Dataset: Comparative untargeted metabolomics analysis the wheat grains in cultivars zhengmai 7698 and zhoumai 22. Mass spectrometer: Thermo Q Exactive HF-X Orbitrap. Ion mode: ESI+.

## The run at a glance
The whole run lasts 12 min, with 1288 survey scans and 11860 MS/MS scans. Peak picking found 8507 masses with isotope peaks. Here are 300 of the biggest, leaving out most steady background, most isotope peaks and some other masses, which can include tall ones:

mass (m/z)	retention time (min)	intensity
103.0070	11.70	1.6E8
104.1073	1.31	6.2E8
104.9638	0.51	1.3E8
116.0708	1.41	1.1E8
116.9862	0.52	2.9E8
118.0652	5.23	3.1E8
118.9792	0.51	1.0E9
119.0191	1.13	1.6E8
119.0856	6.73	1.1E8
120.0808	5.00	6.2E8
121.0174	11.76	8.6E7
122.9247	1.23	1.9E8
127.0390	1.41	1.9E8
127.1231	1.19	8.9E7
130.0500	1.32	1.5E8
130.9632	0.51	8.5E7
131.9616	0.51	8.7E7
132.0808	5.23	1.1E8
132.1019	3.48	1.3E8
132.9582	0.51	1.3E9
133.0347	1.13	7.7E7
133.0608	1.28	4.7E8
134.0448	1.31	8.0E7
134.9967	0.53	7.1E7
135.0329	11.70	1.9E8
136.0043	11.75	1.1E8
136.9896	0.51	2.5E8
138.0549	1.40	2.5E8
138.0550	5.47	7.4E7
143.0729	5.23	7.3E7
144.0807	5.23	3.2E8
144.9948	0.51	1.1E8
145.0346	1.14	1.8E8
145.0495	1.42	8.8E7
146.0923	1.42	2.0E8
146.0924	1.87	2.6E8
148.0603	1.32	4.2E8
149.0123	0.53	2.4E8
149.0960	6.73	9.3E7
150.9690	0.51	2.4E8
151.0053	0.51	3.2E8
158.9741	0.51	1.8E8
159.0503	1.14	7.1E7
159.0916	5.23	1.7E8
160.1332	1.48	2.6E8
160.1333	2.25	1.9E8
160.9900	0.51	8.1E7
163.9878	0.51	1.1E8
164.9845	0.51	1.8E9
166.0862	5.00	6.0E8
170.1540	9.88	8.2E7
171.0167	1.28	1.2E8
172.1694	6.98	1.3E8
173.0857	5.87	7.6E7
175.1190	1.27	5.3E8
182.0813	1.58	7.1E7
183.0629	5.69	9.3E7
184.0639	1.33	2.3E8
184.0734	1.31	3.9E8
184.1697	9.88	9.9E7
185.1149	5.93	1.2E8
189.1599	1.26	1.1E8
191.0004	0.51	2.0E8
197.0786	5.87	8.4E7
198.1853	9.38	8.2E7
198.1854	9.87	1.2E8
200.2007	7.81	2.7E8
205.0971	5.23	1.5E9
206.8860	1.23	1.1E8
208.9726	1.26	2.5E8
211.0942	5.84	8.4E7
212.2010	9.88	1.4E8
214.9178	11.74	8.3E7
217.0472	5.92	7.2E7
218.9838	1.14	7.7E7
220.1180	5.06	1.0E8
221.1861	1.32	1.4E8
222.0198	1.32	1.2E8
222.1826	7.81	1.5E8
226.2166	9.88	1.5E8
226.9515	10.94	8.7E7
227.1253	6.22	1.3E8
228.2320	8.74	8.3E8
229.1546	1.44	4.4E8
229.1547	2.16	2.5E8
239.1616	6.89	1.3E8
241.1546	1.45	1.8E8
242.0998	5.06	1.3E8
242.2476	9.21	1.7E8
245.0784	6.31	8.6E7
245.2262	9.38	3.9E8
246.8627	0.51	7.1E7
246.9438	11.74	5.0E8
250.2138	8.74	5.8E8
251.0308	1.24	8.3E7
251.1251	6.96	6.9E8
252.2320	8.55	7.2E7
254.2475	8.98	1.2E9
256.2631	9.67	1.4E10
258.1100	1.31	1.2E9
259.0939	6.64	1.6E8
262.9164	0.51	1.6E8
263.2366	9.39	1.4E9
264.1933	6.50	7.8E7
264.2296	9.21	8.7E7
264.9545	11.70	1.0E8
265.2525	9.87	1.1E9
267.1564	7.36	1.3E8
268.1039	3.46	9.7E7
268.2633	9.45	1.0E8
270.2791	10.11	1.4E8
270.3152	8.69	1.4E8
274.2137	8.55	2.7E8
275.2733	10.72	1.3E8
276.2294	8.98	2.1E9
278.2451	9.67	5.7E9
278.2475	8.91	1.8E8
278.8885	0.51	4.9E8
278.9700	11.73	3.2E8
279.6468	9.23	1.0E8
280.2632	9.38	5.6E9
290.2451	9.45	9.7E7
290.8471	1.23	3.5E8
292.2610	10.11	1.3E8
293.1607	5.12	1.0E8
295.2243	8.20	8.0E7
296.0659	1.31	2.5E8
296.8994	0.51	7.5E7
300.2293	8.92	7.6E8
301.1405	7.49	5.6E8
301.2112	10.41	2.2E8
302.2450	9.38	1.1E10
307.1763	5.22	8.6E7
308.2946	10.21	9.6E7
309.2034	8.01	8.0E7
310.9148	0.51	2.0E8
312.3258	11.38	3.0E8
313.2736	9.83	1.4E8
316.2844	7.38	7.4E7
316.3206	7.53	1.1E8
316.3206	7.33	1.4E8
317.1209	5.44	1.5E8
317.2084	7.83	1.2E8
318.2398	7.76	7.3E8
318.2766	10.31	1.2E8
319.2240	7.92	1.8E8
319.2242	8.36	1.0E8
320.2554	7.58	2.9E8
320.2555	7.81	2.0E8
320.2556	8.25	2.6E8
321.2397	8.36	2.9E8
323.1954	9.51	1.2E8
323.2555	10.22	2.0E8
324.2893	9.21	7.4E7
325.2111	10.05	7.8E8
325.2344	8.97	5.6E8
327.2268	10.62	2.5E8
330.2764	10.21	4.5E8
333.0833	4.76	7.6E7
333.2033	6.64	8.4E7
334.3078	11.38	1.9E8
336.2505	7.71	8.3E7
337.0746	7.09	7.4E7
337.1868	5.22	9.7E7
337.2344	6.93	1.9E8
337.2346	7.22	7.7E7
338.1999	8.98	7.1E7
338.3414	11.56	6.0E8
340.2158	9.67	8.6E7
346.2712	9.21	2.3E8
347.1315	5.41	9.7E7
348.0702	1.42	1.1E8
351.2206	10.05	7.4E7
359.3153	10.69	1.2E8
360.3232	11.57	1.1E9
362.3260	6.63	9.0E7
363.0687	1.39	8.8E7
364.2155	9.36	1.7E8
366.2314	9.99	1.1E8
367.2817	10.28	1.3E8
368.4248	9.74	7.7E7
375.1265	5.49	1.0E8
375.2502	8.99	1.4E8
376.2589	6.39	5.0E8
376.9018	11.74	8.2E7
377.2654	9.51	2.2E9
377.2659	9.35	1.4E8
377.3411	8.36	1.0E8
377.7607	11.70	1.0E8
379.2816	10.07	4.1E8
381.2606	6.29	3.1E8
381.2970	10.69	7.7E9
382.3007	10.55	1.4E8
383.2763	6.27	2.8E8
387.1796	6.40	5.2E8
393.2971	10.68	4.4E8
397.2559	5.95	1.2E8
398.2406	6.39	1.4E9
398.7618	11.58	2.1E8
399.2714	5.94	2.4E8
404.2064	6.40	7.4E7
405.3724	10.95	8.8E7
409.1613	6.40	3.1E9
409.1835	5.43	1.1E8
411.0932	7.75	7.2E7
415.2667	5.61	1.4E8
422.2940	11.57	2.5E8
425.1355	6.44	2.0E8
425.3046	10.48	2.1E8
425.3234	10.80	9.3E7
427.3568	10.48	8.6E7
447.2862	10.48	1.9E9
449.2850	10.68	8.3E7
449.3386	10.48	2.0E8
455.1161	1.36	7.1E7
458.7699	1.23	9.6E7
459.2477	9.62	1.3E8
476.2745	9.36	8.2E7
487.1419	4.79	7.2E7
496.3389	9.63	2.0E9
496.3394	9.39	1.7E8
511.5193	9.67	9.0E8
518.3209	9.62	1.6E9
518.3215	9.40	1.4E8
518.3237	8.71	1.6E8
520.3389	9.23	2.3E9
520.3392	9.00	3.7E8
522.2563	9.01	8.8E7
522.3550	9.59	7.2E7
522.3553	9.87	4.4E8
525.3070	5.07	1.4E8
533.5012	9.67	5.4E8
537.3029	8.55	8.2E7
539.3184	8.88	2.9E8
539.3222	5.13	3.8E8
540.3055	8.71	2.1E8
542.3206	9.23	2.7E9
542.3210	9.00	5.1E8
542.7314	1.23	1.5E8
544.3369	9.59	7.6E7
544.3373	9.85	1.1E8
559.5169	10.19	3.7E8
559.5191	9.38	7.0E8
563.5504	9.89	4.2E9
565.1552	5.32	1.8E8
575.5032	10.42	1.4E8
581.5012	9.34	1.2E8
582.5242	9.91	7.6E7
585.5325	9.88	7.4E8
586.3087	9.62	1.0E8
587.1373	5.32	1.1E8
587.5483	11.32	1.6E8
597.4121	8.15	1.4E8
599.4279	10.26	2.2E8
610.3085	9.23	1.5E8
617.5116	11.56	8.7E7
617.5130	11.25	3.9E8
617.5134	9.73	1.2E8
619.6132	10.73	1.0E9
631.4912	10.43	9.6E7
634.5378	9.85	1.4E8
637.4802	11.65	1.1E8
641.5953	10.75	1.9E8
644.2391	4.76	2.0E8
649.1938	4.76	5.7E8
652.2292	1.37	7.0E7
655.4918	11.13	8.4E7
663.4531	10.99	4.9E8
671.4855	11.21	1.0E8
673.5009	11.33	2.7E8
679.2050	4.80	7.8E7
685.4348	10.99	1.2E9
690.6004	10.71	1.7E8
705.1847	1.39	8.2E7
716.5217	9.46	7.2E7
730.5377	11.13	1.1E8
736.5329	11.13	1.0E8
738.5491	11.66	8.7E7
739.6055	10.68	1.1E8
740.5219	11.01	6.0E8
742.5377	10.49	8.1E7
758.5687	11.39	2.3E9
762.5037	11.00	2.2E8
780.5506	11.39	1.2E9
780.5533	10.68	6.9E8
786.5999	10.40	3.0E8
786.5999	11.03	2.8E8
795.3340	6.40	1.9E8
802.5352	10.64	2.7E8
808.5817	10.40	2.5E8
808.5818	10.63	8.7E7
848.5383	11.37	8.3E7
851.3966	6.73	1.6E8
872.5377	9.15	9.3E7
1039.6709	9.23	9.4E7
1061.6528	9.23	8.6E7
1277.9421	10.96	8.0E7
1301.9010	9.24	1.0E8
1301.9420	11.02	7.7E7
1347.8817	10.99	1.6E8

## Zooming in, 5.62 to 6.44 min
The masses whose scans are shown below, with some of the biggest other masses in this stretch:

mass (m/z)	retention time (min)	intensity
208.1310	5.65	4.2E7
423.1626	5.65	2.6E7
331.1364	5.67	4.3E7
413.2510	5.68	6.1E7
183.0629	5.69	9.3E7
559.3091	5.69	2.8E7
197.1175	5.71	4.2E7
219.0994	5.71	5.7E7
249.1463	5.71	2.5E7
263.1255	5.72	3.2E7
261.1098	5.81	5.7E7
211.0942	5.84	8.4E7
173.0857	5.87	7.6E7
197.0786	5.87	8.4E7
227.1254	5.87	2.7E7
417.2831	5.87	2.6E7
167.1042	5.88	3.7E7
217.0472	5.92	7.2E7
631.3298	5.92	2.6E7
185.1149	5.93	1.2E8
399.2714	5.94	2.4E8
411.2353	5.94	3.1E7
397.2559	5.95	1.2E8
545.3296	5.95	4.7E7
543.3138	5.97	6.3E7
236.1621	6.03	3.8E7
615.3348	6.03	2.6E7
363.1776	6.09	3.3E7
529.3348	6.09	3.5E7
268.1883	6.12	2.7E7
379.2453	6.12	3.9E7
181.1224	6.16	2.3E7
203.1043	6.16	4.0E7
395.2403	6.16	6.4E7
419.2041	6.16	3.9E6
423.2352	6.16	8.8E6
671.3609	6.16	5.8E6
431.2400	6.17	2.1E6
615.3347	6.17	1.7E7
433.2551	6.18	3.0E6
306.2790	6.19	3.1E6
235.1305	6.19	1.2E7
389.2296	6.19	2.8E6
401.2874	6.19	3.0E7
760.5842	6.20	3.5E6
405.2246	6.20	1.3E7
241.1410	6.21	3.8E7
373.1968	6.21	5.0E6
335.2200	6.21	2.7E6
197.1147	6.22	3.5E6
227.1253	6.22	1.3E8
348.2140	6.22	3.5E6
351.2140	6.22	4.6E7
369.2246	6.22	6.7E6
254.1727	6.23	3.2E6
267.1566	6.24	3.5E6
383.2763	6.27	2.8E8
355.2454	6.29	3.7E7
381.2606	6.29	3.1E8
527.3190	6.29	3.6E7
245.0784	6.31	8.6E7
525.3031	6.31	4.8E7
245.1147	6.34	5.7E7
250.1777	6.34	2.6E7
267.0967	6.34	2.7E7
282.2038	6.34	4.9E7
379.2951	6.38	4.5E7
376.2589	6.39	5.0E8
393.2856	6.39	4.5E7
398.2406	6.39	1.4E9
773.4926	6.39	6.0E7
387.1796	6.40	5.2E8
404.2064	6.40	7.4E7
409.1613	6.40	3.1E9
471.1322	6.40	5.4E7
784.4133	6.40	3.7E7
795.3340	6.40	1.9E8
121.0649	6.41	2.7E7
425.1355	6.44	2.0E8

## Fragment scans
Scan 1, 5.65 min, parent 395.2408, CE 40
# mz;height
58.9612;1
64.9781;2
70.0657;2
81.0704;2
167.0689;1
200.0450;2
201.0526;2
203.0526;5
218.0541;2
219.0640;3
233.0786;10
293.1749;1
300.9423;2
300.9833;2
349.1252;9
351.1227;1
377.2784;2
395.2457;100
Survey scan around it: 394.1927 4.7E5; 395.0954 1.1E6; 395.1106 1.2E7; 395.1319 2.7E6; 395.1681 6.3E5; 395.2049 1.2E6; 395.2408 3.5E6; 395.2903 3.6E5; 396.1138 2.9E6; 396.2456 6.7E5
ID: By mass alone: 81.0704 C6H9+, 70.0657 C4H8N+. The spectrum may be mixed.

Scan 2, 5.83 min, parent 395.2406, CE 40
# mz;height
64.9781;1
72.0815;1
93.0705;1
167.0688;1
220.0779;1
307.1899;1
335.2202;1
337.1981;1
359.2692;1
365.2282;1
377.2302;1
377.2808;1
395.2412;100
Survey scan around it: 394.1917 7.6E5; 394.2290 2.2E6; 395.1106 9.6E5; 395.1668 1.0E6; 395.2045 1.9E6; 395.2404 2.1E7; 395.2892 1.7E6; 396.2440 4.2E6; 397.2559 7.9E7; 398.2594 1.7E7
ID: Neutral losses: H2O to 377.2302, C2H4O2 to 335.2202. Peaks explained: 377.2302 C20H34NaO5+, 337.1981 C17H30NaO5+. Ion formula probably C20H36NaO6+.

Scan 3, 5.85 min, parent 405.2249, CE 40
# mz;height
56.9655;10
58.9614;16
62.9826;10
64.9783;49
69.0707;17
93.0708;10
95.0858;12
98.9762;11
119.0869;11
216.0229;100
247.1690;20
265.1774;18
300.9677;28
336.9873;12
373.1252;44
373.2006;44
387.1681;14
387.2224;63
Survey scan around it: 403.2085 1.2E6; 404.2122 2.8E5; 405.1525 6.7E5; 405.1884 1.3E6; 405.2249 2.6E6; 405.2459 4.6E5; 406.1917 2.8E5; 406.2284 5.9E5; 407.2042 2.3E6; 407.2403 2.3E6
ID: Neutral losses: CH4O to 373.2006. By mass alone: 95.0858 C7H11+, 93.0708 C7H9+, 69.0707 C5H9+.

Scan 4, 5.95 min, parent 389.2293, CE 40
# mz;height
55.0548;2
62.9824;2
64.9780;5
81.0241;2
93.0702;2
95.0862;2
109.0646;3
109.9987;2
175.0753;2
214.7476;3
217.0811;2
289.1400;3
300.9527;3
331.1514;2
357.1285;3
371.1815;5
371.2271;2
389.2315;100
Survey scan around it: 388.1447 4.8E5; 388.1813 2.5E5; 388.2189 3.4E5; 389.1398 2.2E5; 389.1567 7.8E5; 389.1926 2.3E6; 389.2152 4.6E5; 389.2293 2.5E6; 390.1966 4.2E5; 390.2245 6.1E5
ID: Ion formula probably C21H34NaO5+. This ion alone may not settle the call. The spectrum may be mixed.

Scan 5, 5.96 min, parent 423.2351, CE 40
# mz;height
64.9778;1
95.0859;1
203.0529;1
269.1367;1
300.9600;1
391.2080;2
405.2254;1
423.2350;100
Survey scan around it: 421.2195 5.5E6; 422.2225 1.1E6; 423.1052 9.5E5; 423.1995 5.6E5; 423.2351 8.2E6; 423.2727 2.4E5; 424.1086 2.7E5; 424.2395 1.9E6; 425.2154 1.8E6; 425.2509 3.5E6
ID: Neutral losses: H2O to 405.2254. Fragment formulas: 405.2254 C21H34NaO6+, 269.1367 C12H22NaO5+. C21H36NaO7+; most likely C21H36O7 as [M+Na]+. No structure assigned.

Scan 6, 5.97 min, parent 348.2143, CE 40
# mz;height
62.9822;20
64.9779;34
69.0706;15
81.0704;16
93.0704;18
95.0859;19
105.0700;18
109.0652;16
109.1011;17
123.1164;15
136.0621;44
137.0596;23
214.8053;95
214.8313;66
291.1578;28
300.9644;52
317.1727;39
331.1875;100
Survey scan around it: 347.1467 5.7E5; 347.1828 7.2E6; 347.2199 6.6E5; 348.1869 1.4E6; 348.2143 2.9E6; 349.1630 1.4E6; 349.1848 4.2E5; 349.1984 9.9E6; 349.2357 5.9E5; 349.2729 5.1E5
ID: Neutral losses: NH3 to 331.1875, CH5N to 317.1727. By mass alone: 136.0621 C5H6N5+, 109.1011 C8H13+, 105.0700 C8H9+, 95.0859 C7H11+, 93.0704 C7H9+.

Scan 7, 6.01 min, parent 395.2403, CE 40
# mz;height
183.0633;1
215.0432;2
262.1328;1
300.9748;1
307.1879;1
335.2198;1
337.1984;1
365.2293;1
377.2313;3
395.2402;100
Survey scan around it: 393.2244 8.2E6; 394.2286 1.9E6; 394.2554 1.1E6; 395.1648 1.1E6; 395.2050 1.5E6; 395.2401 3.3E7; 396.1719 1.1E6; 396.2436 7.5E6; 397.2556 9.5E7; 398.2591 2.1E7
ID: Neutral losses: H2O to 377.2313, C2H4O2 to 335.2198. Assigned ions: 377.2313 C20H34NaO5+, 365.2293 C19H34NaO5+, 337.1984 C17H30NaO5+, 335.2198 C18H32NaO4+, 307.1879 C16H28NaO4+, 183.0633 C7H12NaO4+. Ion formula probably C20H36NaO6+.

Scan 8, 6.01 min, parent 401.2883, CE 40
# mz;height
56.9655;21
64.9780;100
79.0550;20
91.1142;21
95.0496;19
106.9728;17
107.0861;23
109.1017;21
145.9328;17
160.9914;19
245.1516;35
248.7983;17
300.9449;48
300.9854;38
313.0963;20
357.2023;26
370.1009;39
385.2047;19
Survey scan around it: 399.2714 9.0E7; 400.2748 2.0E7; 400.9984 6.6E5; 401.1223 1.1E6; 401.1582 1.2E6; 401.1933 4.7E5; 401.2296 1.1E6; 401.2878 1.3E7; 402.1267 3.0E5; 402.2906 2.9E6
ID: By mass alone: 109.1017 C8H13+, 107.0861 C8H11+, 95.0496 C6H7O+, 79.0550 C6H7+.

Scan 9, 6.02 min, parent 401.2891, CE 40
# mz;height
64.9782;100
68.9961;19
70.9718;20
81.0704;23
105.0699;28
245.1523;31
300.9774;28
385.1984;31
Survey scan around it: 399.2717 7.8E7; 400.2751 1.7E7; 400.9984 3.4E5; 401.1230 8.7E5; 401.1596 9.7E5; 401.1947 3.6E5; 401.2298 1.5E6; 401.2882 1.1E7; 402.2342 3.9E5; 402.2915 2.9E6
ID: By mass alone: 105.0699 C8H9+, 81.0704 C6H9+.

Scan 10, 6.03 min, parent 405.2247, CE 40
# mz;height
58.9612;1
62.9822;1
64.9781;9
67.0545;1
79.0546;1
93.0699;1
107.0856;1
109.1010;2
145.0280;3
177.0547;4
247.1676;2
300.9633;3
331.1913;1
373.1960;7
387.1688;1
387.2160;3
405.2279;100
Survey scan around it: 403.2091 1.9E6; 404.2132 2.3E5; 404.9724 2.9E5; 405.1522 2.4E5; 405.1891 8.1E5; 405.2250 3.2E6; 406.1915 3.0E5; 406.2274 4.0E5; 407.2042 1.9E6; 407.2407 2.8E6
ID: Appears at about the same time as scan 5, whose fragments include this mass, so it may be a piece formed before the scan. Going by this scan only: Neutral losses: H2O to 387.2160. Fragments: 387.2160 C21H32NaO5+, 247.1676 C14H24NaO2+, 177.0547 C10H9O3+, 145.0280 C9H5O2+, 109.1010 C8H13+, 93.0699 C7H9+. C21H34NaO6+; most likely C21H34O6 as [M+Na]+. No structure assigned.

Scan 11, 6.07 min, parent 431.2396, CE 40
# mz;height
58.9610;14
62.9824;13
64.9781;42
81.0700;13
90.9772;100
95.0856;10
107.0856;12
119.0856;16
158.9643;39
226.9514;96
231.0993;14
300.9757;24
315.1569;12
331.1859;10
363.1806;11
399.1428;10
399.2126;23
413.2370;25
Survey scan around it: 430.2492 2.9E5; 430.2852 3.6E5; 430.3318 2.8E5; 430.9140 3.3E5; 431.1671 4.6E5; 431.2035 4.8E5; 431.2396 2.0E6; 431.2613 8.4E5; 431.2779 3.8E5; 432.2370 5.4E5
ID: By mass alone: 119.0856 C9H11+, 107.0856 C8H11+, 95.0856 C7H11+, 81.0700 C6H9+. The spectrum may be mixed.

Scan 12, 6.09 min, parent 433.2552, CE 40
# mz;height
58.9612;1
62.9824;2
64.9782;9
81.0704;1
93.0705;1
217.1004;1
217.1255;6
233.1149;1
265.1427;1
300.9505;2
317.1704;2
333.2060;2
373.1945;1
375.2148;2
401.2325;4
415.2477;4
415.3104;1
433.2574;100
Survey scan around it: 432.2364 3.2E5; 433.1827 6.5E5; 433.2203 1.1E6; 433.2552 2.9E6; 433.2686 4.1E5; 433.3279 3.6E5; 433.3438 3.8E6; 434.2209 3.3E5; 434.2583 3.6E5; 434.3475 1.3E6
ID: Ion formula probably C23H38NaO6+. The spectrum may be mixed.

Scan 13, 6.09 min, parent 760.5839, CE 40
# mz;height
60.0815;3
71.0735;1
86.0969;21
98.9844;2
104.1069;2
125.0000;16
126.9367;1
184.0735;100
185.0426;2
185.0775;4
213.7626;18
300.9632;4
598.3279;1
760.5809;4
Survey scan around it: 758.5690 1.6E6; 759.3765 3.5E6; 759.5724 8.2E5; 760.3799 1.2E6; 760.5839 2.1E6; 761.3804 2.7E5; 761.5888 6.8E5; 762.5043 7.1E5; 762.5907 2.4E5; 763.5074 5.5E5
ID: Fragment formulas: 184.0735 C5H15NO4P+, 125.0000 C2H6O4P+, 86.0969 C5H12N+. [M+H]+ of PC 34:1, C42H82NO8P (rule-based lipid annotation).

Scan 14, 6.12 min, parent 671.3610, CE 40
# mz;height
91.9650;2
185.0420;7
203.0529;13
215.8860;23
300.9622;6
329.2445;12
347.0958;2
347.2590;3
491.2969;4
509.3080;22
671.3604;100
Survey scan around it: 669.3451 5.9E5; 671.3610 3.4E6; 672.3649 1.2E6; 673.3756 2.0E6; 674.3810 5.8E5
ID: Neutral losses: C6H10O5 to 509.3080, C6H12O6 to 491.2969. Fragments: 509.3080 C26H46NaO8+, 491.2969 C26H44NaO7+, 347.2590 C22H35O3+, 329.2445 C20H34NaO2+, 203.0529 C6H12NaO6+, 185.0420 C6H10NaO5+. C32H56NaO13+; most likely C32H56O13 as [M+Na]+. No structure assigned.

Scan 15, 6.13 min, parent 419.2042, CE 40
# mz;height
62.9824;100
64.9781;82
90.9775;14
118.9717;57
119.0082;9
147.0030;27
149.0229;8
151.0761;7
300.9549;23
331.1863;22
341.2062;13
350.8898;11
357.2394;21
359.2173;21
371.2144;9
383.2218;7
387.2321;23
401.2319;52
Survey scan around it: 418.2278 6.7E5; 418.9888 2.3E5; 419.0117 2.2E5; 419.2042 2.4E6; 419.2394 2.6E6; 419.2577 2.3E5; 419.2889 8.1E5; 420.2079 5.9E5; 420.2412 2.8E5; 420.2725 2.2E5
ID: Ion formula probably C21H32NaO7+. This ion alone may not settle the call. The spectrum may be mixed.

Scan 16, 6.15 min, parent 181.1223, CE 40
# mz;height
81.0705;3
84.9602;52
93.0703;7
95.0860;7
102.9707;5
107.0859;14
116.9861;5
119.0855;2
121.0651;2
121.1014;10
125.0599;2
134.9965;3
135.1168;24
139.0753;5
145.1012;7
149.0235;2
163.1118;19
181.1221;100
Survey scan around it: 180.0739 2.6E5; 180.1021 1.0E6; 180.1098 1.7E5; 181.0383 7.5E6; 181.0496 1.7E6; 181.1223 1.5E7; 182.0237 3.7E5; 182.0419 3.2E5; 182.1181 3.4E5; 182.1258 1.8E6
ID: Neutral losses: H2O to 163.1118, 2 H2O to 145.1012, CH2O2 to 135.1168, C2H4O2 to 121.1014. Peaks explained: 163.1118 C11H15O+, 135.1168 C10H15+, 107.0859 C8H11+. [M+H]+ of C11H16O2; best candidate, uncertain: Dihydroactinidiolide, CC1(C)CCCC2(C)OC(=O)C=C12.
Structure candidates for C11H16O2 [M+H]+, most likely first: Dihydroactinidiolide, CC1(C)CCCC2(C)OC(=O)C=C12 57%; 6,6,8-trimethyl-2-oxabicyclo[3.3.1]non-7-en-3-one, CC1=CC(C)(C)C2CC(=O)OC1C2 5%; CC1=C(C)C2(C)CC(=O)OC2(C)C1 3%; 2-(3,3-dimethyl-2-bicyclo[2.2.1]heptanylidene)acetic acid, CC1(C)C(=CC(=O)O)C2CCC1C2 3%; something else 32%

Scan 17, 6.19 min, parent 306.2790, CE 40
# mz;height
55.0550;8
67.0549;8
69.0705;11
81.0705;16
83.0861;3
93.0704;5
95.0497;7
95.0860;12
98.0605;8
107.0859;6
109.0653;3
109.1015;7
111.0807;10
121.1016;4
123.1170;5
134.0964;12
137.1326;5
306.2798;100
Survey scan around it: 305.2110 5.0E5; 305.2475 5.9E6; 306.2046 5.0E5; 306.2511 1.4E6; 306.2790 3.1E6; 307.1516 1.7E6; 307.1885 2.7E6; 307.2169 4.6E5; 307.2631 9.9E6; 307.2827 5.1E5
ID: Assigned product ions: 134.0964 C9H12N+, 95.0860 C7H11+, 81.0705 C6H9+. Ion formula probably C20H36NO+.

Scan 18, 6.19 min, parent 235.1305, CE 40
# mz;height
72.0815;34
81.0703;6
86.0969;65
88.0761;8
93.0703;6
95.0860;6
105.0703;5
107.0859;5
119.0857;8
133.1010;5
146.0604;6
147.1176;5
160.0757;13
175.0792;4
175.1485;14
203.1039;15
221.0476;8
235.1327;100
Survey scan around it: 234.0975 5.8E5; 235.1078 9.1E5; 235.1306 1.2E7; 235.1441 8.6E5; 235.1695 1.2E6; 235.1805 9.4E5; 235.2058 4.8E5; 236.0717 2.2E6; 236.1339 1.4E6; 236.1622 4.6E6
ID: Neutral losses: CH4O to 203.1039. By mass alone: 95.0860 C7H11+, 93.0703 C7H9+, 88.0761 C4H10NO+, 86.0969 C5H12N+, 72.0815 C4H10N+.

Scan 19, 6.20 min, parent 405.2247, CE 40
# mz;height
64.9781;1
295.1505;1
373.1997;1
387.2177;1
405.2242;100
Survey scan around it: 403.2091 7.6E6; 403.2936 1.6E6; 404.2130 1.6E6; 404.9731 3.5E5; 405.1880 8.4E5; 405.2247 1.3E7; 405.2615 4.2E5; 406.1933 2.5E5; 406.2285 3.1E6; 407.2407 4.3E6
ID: This mass peaks at the same time as that of scan 5, whose fragments include this mass, so it may be a piece broken off in the ion source. From this scan alone: Neutral losses: CH4O to 373.1997. The ion is C21H34NaO6+. A better scan would help confirm this.

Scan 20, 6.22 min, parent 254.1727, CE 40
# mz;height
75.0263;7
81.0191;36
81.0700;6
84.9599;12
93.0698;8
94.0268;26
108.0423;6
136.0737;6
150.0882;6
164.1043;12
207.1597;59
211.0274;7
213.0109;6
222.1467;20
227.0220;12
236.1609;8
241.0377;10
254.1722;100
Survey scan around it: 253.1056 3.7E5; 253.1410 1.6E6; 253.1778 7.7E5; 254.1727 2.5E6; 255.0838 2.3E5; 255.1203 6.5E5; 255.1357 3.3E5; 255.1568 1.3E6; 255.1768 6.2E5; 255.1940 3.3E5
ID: Neutral losses: CH4O to 222.1467. Ion formula probably C12H25NNaO3+. This ion alone may not settle the call.

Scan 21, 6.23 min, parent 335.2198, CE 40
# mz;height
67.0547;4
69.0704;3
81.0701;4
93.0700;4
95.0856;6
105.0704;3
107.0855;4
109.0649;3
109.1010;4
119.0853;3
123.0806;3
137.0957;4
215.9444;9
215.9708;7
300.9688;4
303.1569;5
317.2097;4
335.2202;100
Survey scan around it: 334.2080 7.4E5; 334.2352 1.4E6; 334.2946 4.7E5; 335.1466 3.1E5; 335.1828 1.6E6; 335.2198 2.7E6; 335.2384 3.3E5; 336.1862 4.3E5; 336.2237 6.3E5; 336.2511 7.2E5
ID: Neutral losses: H2O to 317.2097. By mass alone: 109.1010 C8H13+, 107.0855 C8H11+, 95.0856 C7H11+, 93.0700 C7H9+, 81.0701 C6H9+.

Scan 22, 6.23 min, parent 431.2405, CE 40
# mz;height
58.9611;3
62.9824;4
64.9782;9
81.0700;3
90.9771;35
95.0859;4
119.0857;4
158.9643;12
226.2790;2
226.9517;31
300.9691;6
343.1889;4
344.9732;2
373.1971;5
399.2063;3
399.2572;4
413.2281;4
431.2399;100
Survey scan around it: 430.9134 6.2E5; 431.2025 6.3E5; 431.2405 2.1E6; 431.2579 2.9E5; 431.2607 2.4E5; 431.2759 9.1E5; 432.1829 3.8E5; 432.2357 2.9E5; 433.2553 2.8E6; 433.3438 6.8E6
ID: By mass alone: 119.0857 C9H11+, 95.0859 C7H11+, 81.0700 C6H9+. The spectrum may be mixed.

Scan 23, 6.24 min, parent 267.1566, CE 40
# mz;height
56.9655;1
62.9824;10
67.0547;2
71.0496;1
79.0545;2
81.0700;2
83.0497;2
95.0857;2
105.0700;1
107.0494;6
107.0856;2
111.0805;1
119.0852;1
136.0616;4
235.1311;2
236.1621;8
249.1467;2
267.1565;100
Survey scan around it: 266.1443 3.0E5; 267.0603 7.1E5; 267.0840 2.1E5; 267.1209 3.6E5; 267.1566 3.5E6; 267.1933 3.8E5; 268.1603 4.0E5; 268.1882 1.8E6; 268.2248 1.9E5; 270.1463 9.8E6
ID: Neutral losses: H2O to 249.1467, CH4O to 235.1311. C13H24NaO4+; most likely C13H24O4 as [M+Na]+. No structure assigned. This ion alone may not settle the call.

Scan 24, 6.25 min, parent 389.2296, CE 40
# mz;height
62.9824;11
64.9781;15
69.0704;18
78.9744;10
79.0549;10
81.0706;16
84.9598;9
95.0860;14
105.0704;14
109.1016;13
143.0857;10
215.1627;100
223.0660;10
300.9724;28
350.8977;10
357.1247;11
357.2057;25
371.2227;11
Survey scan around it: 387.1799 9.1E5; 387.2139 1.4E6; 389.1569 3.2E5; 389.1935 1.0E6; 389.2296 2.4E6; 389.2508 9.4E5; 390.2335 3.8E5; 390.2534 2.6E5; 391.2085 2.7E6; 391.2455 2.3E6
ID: By mass alone: 109.1016 C8H13+, 105.0704 C8H9+, 95.0860 C7H11+, 81.0706 C6H9+, 69.0704 C5H9+.

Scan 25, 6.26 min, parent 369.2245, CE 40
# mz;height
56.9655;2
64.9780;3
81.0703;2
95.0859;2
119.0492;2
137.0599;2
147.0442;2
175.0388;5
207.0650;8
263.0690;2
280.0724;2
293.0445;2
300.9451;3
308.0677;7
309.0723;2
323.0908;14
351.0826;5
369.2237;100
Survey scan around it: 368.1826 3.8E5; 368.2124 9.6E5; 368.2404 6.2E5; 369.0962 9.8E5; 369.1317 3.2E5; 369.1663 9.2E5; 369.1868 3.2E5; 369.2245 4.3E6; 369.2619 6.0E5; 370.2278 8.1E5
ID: Ion formula probably C18H34NaO6+. This ion alone may not settle the call.

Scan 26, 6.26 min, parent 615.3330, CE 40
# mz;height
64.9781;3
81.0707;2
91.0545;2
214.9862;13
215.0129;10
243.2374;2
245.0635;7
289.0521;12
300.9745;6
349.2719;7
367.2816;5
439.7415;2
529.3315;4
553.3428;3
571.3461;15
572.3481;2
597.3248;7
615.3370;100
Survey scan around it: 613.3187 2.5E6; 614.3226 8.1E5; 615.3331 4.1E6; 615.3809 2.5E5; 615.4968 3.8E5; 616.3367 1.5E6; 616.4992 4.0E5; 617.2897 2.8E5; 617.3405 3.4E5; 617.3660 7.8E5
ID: Neutral losses: H2O to 597.3248, CO2 to 571.3461. By mass alone: 91.0545 C7H7+, 81.0707 C6H9+.

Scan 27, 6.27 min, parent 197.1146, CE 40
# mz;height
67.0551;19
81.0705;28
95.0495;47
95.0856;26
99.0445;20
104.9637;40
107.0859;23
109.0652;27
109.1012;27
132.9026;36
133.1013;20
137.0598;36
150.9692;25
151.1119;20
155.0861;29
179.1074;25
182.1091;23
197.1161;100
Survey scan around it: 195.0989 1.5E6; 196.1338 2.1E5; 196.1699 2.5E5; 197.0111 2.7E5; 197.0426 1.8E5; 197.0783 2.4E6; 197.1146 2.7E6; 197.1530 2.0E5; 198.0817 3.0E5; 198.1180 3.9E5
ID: Ion formula probably C9H18NaO3+. The call may need more than this one scan. The spectrum may be mixed.

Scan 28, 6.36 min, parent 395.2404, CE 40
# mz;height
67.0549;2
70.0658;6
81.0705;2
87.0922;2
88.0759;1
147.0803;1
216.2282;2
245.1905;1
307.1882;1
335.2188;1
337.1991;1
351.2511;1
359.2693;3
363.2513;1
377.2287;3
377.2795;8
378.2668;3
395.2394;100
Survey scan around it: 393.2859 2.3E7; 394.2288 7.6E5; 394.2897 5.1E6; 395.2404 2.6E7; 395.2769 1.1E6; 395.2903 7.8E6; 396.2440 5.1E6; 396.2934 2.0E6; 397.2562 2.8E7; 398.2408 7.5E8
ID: Neutral losses: CO2 to 351.2511. By mass alone: 88.0759 C4H10NO+, 87.0922 C4H11N2+, 81.0705 C6H9+, 70.0658 C4H8N+, 67.0549 C5H7+.

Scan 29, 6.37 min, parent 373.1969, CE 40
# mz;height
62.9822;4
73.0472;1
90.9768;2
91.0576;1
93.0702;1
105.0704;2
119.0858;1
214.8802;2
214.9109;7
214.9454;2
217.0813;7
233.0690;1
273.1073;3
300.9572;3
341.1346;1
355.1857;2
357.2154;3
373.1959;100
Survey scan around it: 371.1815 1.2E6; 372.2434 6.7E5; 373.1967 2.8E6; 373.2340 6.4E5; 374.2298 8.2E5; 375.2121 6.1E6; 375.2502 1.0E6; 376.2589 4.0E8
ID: By mass alone: 119.0858 C9H11+, 105.0704 C8H9+, 93.0702 C7H9+.

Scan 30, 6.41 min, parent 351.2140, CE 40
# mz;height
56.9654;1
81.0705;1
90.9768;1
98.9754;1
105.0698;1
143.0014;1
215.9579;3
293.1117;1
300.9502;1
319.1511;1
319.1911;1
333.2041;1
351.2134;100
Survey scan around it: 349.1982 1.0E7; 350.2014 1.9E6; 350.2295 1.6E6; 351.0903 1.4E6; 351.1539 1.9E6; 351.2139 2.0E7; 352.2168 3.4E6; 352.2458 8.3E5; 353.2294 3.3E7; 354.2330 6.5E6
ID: Neutral losses: H2O to 333.2041. Ion formula probably C18H32NaO5+. A better scan would help confirm this.

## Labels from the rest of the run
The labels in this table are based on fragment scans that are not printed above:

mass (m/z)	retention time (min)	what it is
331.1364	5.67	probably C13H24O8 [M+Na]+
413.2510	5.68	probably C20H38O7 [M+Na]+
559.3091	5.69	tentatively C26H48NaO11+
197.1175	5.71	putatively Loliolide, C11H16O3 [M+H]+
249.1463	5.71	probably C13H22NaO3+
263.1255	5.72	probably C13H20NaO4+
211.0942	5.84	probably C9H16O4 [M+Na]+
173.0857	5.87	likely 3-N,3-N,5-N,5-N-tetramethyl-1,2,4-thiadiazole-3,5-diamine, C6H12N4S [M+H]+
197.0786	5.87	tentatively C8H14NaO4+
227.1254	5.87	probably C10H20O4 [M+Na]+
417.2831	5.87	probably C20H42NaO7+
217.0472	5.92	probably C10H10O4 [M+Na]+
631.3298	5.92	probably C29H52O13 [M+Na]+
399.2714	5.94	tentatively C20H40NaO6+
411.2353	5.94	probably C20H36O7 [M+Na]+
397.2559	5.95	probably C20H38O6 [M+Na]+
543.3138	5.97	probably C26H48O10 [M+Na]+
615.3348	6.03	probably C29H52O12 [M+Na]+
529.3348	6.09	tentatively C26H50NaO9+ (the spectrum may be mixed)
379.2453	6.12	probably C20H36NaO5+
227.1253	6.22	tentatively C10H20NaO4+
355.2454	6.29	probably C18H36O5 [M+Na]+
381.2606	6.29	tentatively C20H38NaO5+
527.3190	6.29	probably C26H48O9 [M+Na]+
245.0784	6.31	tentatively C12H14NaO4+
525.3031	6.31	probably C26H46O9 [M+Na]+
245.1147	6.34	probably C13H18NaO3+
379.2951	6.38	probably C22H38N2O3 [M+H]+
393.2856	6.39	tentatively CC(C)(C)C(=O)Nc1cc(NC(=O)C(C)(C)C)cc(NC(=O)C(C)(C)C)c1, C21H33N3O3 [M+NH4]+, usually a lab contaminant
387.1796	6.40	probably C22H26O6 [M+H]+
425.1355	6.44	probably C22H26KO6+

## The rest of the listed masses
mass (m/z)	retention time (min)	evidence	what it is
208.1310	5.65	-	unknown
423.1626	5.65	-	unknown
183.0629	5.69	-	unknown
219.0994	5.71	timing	probably [M+Na]+ of the molecule that gives 197.1175 (putatively Loliolide)
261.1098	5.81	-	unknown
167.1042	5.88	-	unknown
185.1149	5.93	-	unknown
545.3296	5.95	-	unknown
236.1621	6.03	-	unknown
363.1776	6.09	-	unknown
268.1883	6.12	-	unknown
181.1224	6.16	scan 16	tentatively Dihydroactinidiolide, C11H16O2 [M+H]+
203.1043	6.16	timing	probably [M+Na]+ of the molecule that gives 181.1224 (tentatively Dihydroactinidiolide)
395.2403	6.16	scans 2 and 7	tentatively C20H36NaO6+
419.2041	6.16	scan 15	tentatively C21H32NaO7+ (the spectrum may be mixed)
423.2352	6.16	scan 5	probably C21H36O7 [M+Na]+
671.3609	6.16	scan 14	probably C32H56O13 [M+Na]+
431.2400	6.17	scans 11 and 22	unknown
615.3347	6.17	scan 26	unknown
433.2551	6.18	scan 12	tentatively C23H38NaO6+ (the spectrum may be mixed)
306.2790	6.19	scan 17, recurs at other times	tentatively C20H36NO+ (perhaps background, or a peak's tail)
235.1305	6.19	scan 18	unknown
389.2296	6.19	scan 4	tentatively C21H34NaO5+ (the spectrum may be mixed)
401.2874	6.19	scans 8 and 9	unknown
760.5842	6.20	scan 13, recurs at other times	PC 34:1, C42H82NO8P [M+H]+ (perhaps background, or a peak's tail)
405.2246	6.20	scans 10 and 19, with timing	C21H34NaO6+, probably an in-source fragment of the molecule that gives 423.2352 (C21H36O7)
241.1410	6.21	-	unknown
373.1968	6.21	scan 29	unknown
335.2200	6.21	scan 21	unknown
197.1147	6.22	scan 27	tentatively C9H18NaO3+ (the spectrum may be mixed)
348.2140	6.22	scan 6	unknown
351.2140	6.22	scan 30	tentatively C18H32NaO5+
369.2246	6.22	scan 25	tentatively C18H34NaO6+
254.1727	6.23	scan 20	tentatively C12H25NNaO3+
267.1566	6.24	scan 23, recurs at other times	probably C13H24O4 [M+Na]+ (perhaps background, or a peak's tail)
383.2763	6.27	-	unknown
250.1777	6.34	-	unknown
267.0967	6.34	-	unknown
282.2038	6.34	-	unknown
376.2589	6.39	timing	probably [M+H]+ of the molecule that gives 393.2856 (C21H33N3O3), usually a lab contaminant
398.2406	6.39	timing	probably [M+Na]+ of the molecule that gives 393.2856 (C21H33N3O3), usually a lab contaminant
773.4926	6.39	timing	probably [2M+Na]+ of the molecule that gives 393.2856 (C21H33N3O3), usually a lab contaminant
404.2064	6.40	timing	probably [M+NH4]+ of the molecule that gives 387.1796 (C22H26O6)
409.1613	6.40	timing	probably [M+Na]+ of the molecule that gives 387.1796 (C22H26O6)
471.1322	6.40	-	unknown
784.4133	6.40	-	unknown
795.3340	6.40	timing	probably [2M+Na]+ of the molecule that gives 387.1796 (C22H26O6)
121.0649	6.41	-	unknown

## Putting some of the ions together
- At 5.71 min, 2 masses probably come from one molecule, putatively Loliolide (C11H16O3): 197.1175 [M+H]+ and 219.0994 [M+Na]+.
- At 6.16 min, 2 masses probably come from one molecule, tentatively Dihydroactinidiolide (C11H16O2): 181.1224 [M+H]+ and 203.1043 [M+Na]+.
- At 6.16 min, 2 masses probably come from one molecule, C21H36O7: 423.2352 [M+Na]+ and 405.2246 fragment.
- At 6.39 min, 4 masses probably come from one molecule, tentatively CC(C)(C)C(=O)Nc1cc(NC(=O)C(C)(C)C)cc(NC(=O)C(C)(C)C)c1 (C21H33N3O3), usually a lab contaminant: 393.2856 [M+NH4]+, 376.2589 [M+H]+, 398.2406 [M+Na]+ and 773.4926 [2M+Na]+.
- At 6.40 min, 4 masses probably come from one molecule, C22H26O6: 387.1796 [M+H]+, 409.1613 [M+Na]+, 404.2064 [M+NH4]+ and 795.3340 [2M+Na]+.